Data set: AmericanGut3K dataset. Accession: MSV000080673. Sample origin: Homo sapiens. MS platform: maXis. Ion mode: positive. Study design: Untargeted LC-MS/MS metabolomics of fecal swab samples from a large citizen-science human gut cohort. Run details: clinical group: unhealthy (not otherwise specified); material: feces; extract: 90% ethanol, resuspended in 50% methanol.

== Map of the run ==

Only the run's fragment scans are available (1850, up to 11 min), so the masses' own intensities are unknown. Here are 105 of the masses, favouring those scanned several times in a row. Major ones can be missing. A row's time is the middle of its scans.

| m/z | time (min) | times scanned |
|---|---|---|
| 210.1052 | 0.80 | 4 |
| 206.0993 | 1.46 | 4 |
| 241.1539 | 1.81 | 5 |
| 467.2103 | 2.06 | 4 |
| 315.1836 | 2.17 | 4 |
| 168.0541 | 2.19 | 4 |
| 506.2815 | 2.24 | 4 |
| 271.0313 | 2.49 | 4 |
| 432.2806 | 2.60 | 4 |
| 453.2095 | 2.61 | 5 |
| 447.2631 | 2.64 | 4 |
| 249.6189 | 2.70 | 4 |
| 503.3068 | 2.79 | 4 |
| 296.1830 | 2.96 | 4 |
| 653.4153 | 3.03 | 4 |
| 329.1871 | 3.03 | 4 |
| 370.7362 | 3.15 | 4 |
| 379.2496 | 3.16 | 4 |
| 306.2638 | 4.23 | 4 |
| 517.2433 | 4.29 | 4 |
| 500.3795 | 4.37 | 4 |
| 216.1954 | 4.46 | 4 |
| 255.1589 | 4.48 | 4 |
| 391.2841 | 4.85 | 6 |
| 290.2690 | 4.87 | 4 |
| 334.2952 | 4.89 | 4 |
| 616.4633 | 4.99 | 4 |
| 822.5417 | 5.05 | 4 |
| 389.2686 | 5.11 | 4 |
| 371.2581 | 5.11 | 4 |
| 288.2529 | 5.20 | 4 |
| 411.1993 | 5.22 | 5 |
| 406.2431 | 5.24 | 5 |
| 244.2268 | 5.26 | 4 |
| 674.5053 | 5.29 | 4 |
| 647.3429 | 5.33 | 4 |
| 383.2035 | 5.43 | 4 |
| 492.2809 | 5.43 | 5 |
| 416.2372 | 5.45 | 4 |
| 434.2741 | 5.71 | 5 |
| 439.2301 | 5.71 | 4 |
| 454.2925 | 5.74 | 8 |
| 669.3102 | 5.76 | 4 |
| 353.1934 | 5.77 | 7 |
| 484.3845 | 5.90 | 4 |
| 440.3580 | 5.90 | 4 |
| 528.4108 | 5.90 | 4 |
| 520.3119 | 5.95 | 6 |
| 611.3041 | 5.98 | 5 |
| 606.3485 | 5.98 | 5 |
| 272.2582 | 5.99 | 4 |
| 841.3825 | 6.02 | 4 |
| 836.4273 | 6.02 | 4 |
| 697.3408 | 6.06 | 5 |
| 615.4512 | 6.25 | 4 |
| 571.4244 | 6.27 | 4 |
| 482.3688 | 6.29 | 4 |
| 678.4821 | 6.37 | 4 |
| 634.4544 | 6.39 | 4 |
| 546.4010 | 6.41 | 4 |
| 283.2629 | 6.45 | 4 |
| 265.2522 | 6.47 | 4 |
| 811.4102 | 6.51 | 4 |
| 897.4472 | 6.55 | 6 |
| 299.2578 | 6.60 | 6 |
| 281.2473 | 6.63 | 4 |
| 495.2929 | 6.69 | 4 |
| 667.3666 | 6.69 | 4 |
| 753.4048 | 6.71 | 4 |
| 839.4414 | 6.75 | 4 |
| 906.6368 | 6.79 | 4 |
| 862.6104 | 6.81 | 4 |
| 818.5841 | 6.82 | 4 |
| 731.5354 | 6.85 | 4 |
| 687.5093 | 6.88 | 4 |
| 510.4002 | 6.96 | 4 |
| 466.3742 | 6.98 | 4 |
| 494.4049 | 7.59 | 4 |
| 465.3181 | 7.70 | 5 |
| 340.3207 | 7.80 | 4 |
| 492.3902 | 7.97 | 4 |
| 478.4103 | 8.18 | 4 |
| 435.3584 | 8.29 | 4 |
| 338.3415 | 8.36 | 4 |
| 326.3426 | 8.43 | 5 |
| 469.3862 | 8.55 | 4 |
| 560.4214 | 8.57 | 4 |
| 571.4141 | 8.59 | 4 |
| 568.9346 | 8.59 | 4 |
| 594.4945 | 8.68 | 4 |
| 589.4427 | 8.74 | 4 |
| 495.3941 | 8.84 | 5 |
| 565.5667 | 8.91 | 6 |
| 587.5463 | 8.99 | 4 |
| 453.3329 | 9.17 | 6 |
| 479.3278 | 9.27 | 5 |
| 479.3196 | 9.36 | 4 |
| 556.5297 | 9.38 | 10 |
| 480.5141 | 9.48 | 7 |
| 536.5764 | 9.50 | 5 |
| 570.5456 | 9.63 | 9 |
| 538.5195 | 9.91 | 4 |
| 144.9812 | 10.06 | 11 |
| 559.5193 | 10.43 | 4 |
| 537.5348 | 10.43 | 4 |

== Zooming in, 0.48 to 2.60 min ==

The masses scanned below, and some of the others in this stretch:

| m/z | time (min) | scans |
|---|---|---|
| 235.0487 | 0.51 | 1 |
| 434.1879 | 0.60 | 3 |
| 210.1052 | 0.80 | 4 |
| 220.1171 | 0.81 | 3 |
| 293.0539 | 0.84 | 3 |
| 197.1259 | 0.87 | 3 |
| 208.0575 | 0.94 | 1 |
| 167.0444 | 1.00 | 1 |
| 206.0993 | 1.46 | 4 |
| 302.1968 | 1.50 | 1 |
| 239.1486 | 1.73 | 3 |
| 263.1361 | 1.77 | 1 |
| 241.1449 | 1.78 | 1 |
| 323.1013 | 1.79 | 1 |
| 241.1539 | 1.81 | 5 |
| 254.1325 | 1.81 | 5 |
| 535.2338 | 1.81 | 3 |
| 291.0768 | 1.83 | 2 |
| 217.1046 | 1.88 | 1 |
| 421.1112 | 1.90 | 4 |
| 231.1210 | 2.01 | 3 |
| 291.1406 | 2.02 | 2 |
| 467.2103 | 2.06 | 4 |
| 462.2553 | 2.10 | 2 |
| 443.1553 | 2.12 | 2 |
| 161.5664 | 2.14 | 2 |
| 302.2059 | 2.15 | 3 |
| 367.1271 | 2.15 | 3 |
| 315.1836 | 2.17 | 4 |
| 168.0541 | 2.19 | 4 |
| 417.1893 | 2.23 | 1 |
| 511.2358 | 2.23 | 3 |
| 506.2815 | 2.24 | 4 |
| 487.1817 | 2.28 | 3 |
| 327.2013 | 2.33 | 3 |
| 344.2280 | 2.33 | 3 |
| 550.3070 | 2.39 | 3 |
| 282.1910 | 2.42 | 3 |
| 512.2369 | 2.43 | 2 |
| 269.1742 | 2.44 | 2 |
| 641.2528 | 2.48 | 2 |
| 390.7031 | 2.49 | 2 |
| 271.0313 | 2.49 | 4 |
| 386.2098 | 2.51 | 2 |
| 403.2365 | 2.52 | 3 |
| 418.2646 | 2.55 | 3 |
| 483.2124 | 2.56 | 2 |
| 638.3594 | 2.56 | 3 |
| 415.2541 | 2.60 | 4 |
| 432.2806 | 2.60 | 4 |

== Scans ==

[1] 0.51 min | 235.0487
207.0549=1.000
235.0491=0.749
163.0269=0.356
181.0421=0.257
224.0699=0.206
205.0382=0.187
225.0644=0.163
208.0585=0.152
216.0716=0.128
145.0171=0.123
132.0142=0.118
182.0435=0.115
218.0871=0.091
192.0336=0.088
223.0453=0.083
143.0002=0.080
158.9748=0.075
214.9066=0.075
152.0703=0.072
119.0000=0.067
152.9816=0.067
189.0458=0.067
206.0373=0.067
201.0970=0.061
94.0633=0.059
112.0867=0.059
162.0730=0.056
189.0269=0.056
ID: Likely metal adduct ion. This scan alone may not settle the call. (p = 0.88)

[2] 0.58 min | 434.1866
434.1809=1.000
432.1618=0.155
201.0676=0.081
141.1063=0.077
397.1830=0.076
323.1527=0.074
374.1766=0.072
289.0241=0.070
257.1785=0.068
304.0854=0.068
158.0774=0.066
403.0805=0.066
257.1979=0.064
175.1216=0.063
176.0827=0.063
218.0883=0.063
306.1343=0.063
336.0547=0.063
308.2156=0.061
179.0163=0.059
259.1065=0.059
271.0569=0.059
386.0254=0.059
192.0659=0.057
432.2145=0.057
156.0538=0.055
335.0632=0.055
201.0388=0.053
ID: Unknown.

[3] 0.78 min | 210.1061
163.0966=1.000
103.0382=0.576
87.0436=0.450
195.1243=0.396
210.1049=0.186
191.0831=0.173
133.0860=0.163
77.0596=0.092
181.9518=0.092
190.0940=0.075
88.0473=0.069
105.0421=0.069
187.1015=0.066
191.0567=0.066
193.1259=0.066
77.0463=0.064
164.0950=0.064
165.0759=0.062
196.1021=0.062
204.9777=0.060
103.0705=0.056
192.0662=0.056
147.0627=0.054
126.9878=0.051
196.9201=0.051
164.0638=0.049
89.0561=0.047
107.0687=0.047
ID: Small ions: 103.0382 C4H7O3+.

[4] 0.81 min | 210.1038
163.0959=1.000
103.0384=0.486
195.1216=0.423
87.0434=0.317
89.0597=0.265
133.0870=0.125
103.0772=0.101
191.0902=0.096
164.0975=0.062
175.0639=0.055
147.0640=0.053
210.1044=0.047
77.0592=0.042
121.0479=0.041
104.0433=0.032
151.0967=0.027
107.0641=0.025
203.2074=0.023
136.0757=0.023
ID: Not annotated.

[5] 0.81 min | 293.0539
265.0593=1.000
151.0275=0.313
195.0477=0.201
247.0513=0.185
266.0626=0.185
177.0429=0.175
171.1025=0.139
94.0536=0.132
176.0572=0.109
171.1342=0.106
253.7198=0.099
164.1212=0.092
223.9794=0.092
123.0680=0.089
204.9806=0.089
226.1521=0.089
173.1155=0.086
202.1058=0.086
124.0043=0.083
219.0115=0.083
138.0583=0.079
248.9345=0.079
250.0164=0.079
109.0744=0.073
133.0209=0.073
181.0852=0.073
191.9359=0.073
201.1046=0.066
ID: Ion formula probably C16H9N2O4+. This scan alone may not settle the call.

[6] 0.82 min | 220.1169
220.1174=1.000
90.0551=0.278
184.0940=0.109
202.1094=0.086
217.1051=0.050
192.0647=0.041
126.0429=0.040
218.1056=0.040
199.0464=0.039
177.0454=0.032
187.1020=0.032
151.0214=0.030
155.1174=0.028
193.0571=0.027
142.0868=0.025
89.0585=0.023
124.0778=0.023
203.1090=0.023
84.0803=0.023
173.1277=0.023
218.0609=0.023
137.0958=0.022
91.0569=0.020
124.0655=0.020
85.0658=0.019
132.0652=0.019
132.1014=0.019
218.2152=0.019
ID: C9H18NO5+; most likely C9H17NO5 as [M+H]+. No structure assigned.

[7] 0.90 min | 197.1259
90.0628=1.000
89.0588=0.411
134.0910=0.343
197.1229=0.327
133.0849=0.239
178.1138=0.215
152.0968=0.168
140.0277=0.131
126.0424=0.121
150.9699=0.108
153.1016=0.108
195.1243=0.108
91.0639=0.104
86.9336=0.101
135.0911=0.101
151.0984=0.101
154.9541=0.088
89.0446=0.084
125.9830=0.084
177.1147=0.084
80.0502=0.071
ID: Small ions: 89.0588 C4H9O2+. Commonly read as 89.0588 (polyethylene glycol unit), though other structures fit.

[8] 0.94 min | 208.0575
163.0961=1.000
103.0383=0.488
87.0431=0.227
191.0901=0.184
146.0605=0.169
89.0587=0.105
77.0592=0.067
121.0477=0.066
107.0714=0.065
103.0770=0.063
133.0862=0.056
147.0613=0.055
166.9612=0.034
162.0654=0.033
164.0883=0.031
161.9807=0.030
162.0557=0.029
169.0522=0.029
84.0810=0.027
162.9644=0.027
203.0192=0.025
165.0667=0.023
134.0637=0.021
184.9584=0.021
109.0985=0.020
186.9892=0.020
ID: Small ions: 103.0383 C4H7O3+, 89.0587 C4H9O2+, 87.0431 C4H7O2+, 77.0592 C3H9O2+.

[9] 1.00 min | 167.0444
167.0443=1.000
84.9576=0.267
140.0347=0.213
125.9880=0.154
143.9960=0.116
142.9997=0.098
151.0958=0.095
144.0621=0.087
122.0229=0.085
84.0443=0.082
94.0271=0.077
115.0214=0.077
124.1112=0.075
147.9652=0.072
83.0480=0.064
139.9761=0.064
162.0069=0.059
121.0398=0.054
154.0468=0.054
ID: Ion formula C7H7N2O3+; adduct and structure open. This scan alone may not settle the call.

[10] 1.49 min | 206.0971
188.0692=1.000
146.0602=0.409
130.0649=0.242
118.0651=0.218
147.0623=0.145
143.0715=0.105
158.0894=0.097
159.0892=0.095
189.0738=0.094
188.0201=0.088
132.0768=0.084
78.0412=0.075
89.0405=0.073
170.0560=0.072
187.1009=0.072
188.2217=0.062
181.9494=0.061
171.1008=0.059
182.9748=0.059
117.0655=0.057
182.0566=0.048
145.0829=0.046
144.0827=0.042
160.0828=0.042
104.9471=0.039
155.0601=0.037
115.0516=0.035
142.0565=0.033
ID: Small ions: 117.0655 C4H9N2O2+.

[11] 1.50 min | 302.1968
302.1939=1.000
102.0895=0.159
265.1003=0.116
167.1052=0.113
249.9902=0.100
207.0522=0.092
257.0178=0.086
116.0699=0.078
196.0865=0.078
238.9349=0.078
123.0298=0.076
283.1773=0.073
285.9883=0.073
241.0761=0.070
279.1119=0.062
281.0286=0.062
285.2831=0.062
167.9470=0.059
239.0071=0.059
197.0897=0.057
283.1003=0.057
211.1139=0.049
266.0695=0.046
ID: Ion formula probably C15H28NO5+. This scan alone may not settle the call.

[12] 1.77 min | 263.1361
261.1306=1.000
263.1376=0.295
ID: Ion formula probably C12H20N2NaO3+. Another ion of the same compound would help confirm this.

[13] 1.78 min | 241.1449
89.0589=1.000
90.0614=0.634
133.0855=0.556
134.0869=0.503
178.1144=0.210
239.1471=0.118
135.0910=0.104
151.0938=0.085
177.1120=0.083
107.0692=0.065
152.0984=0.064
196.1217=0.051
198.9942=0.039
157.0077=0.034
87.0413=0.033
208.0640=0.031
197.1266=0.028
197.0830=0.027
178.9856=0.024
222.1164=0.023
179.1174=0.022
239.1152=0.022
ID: Small ions: 107.0692 C4H11O3+.

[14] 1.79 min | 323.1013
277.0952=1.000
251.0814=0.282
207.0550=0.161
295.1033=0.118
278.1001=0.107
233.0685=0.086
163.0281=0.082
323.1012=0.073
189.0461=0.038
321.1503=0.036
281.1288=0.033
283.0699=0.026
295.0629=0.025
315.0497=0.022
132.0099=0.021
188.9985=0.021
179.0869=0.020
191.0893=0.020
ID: C18H15N2O4+; most likely C18H14N2O4 as [M+H]+. No structure assigned. This scan alone may not settle the call. (p = 0.74).
Annotated peaks:
- 207.0550 C13H7N2O+
- 251.0814 C15H11N2O2+ (C3H4O2 lost)
- 277.0952 C17H13N2O2+ (CH2O2 lost)
- 323.1012 precursor

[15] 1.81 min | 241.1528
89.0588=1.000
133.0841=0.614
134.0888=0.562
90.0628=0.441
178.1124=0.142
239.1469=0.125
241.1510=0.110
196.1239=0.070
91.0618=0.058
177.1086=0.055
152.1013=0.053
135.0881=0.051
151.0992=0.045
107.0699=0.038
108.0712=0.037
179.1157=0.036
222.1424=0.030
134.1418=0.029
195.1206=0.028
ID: Ion formula probably C12H21N2O3+. This scan alone may not settle the call.

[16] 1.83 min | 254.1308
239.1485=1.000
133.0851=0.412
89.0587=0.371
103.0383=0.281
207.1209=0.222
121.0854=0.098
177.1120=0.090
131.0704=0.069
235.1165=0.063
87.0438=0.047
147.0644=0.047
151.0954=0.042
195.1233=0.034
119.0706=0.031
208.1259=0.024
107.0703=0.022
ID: Unassigned.

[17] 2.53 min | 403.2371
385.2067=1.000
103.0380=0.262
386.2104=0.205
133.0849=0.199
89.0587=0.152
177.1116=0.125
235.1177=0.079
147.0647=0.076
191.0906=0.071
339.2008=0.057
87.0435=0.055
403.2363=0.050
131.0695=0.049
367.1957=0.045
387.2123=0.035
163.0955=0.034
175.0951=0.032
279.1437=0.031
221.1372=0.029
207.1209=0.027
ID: Probably not a sample metabolite as such: magnesium adduct ion, MgC14H36N4O6Na+. (p = 0.73)

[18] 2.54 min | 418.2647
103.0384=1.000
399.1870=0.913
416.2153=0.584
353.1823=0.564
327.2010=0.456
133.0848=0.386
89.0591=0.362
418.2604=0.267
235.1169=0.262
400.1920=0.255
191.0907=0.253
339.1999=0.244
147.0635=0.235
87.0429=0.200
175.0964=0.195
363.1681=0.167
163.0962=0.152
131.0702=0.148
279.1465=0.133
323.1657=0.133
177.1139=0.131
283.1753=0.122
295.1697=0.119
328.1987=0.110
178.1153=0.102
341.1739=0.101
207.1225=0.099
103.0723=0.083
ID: Neutral losses: C3H9NO2 to 327.2010. Small ions: 103.0384 C4H7O3+, 89.0591 C4H9O2+, 87.0429 C4H7O2+. Commonly read as 89.0591 (polyethylene glycol unit), though other structures fit.

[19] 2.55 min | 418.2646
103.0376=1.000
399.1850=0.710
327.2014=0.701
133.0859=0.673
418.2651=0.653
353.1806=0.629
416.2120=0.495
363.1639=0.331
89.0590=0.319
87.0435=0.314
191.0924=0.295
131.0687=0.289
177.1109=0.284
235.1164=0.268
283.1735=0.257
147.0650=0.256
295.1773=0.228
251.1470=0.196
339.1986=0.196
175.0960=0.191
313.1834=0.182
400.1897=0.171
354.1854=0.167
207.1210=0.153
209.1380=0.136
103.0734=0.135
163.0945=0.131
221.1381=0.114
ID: Neutral losses: C3H9NO2 to 327.2014. Small ions: 89.0590 C4H9O2+, 87.0435 C4H7O2+. Commonly read as 89.0590 (polyethylene glycol unit), though other structures fit.

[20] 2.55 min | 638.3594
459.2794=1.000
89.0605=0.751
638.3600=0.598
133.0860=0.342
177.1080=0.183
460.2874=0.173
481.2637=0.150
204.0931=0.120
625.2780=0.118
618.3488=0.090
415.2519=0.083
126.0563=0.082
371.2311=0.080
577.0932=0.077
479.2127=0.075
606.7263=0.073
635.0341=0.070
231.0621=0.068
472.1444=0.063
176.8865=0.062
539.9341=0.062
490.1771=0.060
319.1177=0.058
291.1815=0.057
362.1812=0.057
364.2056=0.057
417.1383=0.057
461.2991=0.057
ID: Ion formula probably C26H56NO16+. (p = 0.58).
Annotated peaks:
- 89.0605 C4H9O2+
- 204.0931 C16H12+•
- 319.1177 C17H19O6+
- 415.2519 C18H39O10+
- 459.2794 C20H43O11+
- 460.2874 C23H42NO8+
- 638.3600 precursor

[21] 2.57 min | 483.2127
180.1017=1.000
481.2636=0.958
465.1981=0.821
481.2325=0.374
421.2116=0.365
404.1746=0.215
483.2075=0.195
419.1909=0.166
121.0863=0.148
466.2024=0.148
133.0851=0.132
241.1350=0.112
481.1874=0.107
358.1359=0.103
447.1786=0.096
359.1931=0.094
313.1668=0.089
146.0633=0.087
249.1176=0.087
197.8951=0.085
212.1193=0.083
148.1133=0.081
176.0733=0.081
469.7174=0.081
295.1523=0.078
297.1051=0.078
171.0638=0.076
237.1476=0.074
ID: C26H31N2O7+; most likely C26H30N2O7 as [M+H]+. No structure assigned. This scan alone may not settle the call. (p = 0.82).
Annotated peaks:
- 121.0863 C5H13O3+
- 171.0638 C8H11O4+
- 180.1017 C10H14NO2+
- 237.1476 C14H21O3+
- 295.1523 C16H23O5+
- 404.1746 C24H24N2O4+•
- 419.1909 C22H29NO7+•
- 421.2116 C25H29N2O4+ (CH2O3 lost)
- 465.1981 C26H29N2O6+ (H2O lost)
- 483.2075 precursor

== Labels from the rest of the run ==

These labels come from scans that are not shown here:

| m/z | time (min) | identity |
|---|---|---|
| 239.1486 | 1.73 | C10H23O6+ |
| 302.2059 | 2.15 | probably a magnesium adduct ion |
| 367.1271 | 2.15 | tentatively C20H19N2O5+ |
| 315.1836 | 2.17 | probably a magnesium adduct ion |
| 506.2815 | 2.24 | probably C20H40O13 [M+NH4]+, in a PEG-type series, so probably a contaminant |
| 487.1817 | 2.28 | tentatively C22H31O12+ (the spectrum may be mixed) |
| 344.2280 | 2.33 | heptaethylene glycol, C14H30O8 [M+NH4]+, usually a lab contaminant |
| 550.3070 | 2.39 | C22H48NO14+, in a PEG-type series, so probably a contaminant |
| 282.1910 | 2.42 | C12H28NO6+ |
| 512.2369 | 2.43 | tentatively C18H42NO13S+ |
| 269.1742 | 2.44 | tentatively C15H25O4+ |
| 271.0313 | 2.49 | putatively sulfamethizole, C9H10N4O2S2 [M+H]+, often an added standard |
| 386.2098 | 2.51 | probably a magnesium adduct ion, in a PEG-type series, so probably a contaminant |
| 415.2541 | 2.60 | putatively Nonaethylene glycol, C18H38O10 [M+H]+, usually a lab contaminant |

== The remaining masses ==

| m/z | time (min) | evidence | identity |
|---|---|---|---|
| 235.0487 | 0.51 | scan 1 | probably a metal adduct ion |
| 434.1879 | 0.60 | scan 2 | unlabelled |
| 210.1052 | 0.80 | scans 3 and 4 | unlabelled |
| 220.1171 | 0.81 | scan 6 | probably C9H17NO5 [M+H]+ |
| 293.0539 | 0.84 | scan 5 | tentatively C16H9N2O4+ |
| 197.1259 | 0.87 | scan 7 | unlabelled |
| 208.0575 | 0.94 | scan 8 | unlabelled |
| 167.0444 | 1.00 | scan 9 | probably C7H7N2O3+ |
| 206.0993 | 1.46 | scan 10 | unlabelled |
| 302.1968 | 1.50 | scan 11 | tentatively C15H28NO5+ |
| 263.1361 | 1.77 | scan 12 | tentatively C12H20N2NaO3+ |
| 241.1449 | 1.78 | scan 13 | unlabelled |
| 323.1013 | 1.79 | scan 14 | probably C18H14N2O4 [M+H]+ |
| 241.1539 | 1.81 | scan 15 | tentatively C12H21N2O3+ |
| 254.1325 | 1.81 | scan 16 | unlabelled |
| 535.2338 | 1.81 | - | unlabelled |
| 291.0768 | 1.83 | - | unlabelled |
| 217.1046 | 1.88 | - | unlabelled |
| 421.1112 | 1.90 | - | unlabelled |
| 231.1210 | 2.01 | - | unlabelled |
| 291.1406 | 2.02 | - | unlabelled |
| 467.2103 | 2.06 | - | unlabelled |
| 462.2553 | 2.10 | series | probably a PEG-type polymer or detergent, in a series 44.026 Da apart in neutral mass |
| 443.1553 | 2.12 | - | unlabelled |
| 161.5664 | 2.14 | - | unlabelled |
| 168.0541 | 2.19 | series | probably a PEG-type polymer or detergent, in a series 44.026 Da apart in neutral mass |
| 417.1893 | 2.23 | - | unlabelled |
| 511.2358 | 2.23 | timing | probably [M+Na]+ of the molecule that gives 506.2815 (C20H40O13), in a PEG-type series, so probably a contaminant |
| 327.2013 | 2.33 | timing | probably [M+H]+ of the molecule that gives 344.2280 (heptaethylene glycol), usually a lab contaminant |
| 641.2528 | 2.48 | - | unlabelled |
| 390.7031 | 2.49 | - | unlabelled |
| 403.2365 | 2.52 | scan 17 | probably a magnesium adduct ion |
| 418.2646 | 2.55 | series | probably a PEG-type polymer or detergent, in a series 44.026 Da apart in neutral mass |
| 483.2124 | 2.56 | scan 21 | probably C26H30N2O7 [M+H]+ |
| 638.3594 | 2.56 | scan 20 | tentatively C26H56NO16+, in a PEG-type series, so probably a contaminant |
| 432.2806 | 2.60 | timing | probably [M+NH4]+ of the molecule that gives 415.2541 (putatively Nonaethylene glycol), usually a lab contaminant |

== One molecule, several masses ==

- At 2.24 min, 2 masses probably come from one molecule, C20H40O13, in a PEG-type series, so probably a contaminant: 506.2815 [M+NH4]+ and 511.2358 [M+Na]+.
- At 2.33 min, 2 masses probably come from one molecule, heptaethylene glycol (C14H30O8), usually a lab contaminant: 344.2280 [M+NH4]+ and 327.2013 [M+H]+.
- At 2.60 min, 2 masses probably come from one molecule, putatively Nonaethylene glycol (C18H38O10), usually a lab contaminant: 415.2541 [M+H]+ and 432.2806 [M+NH4]+.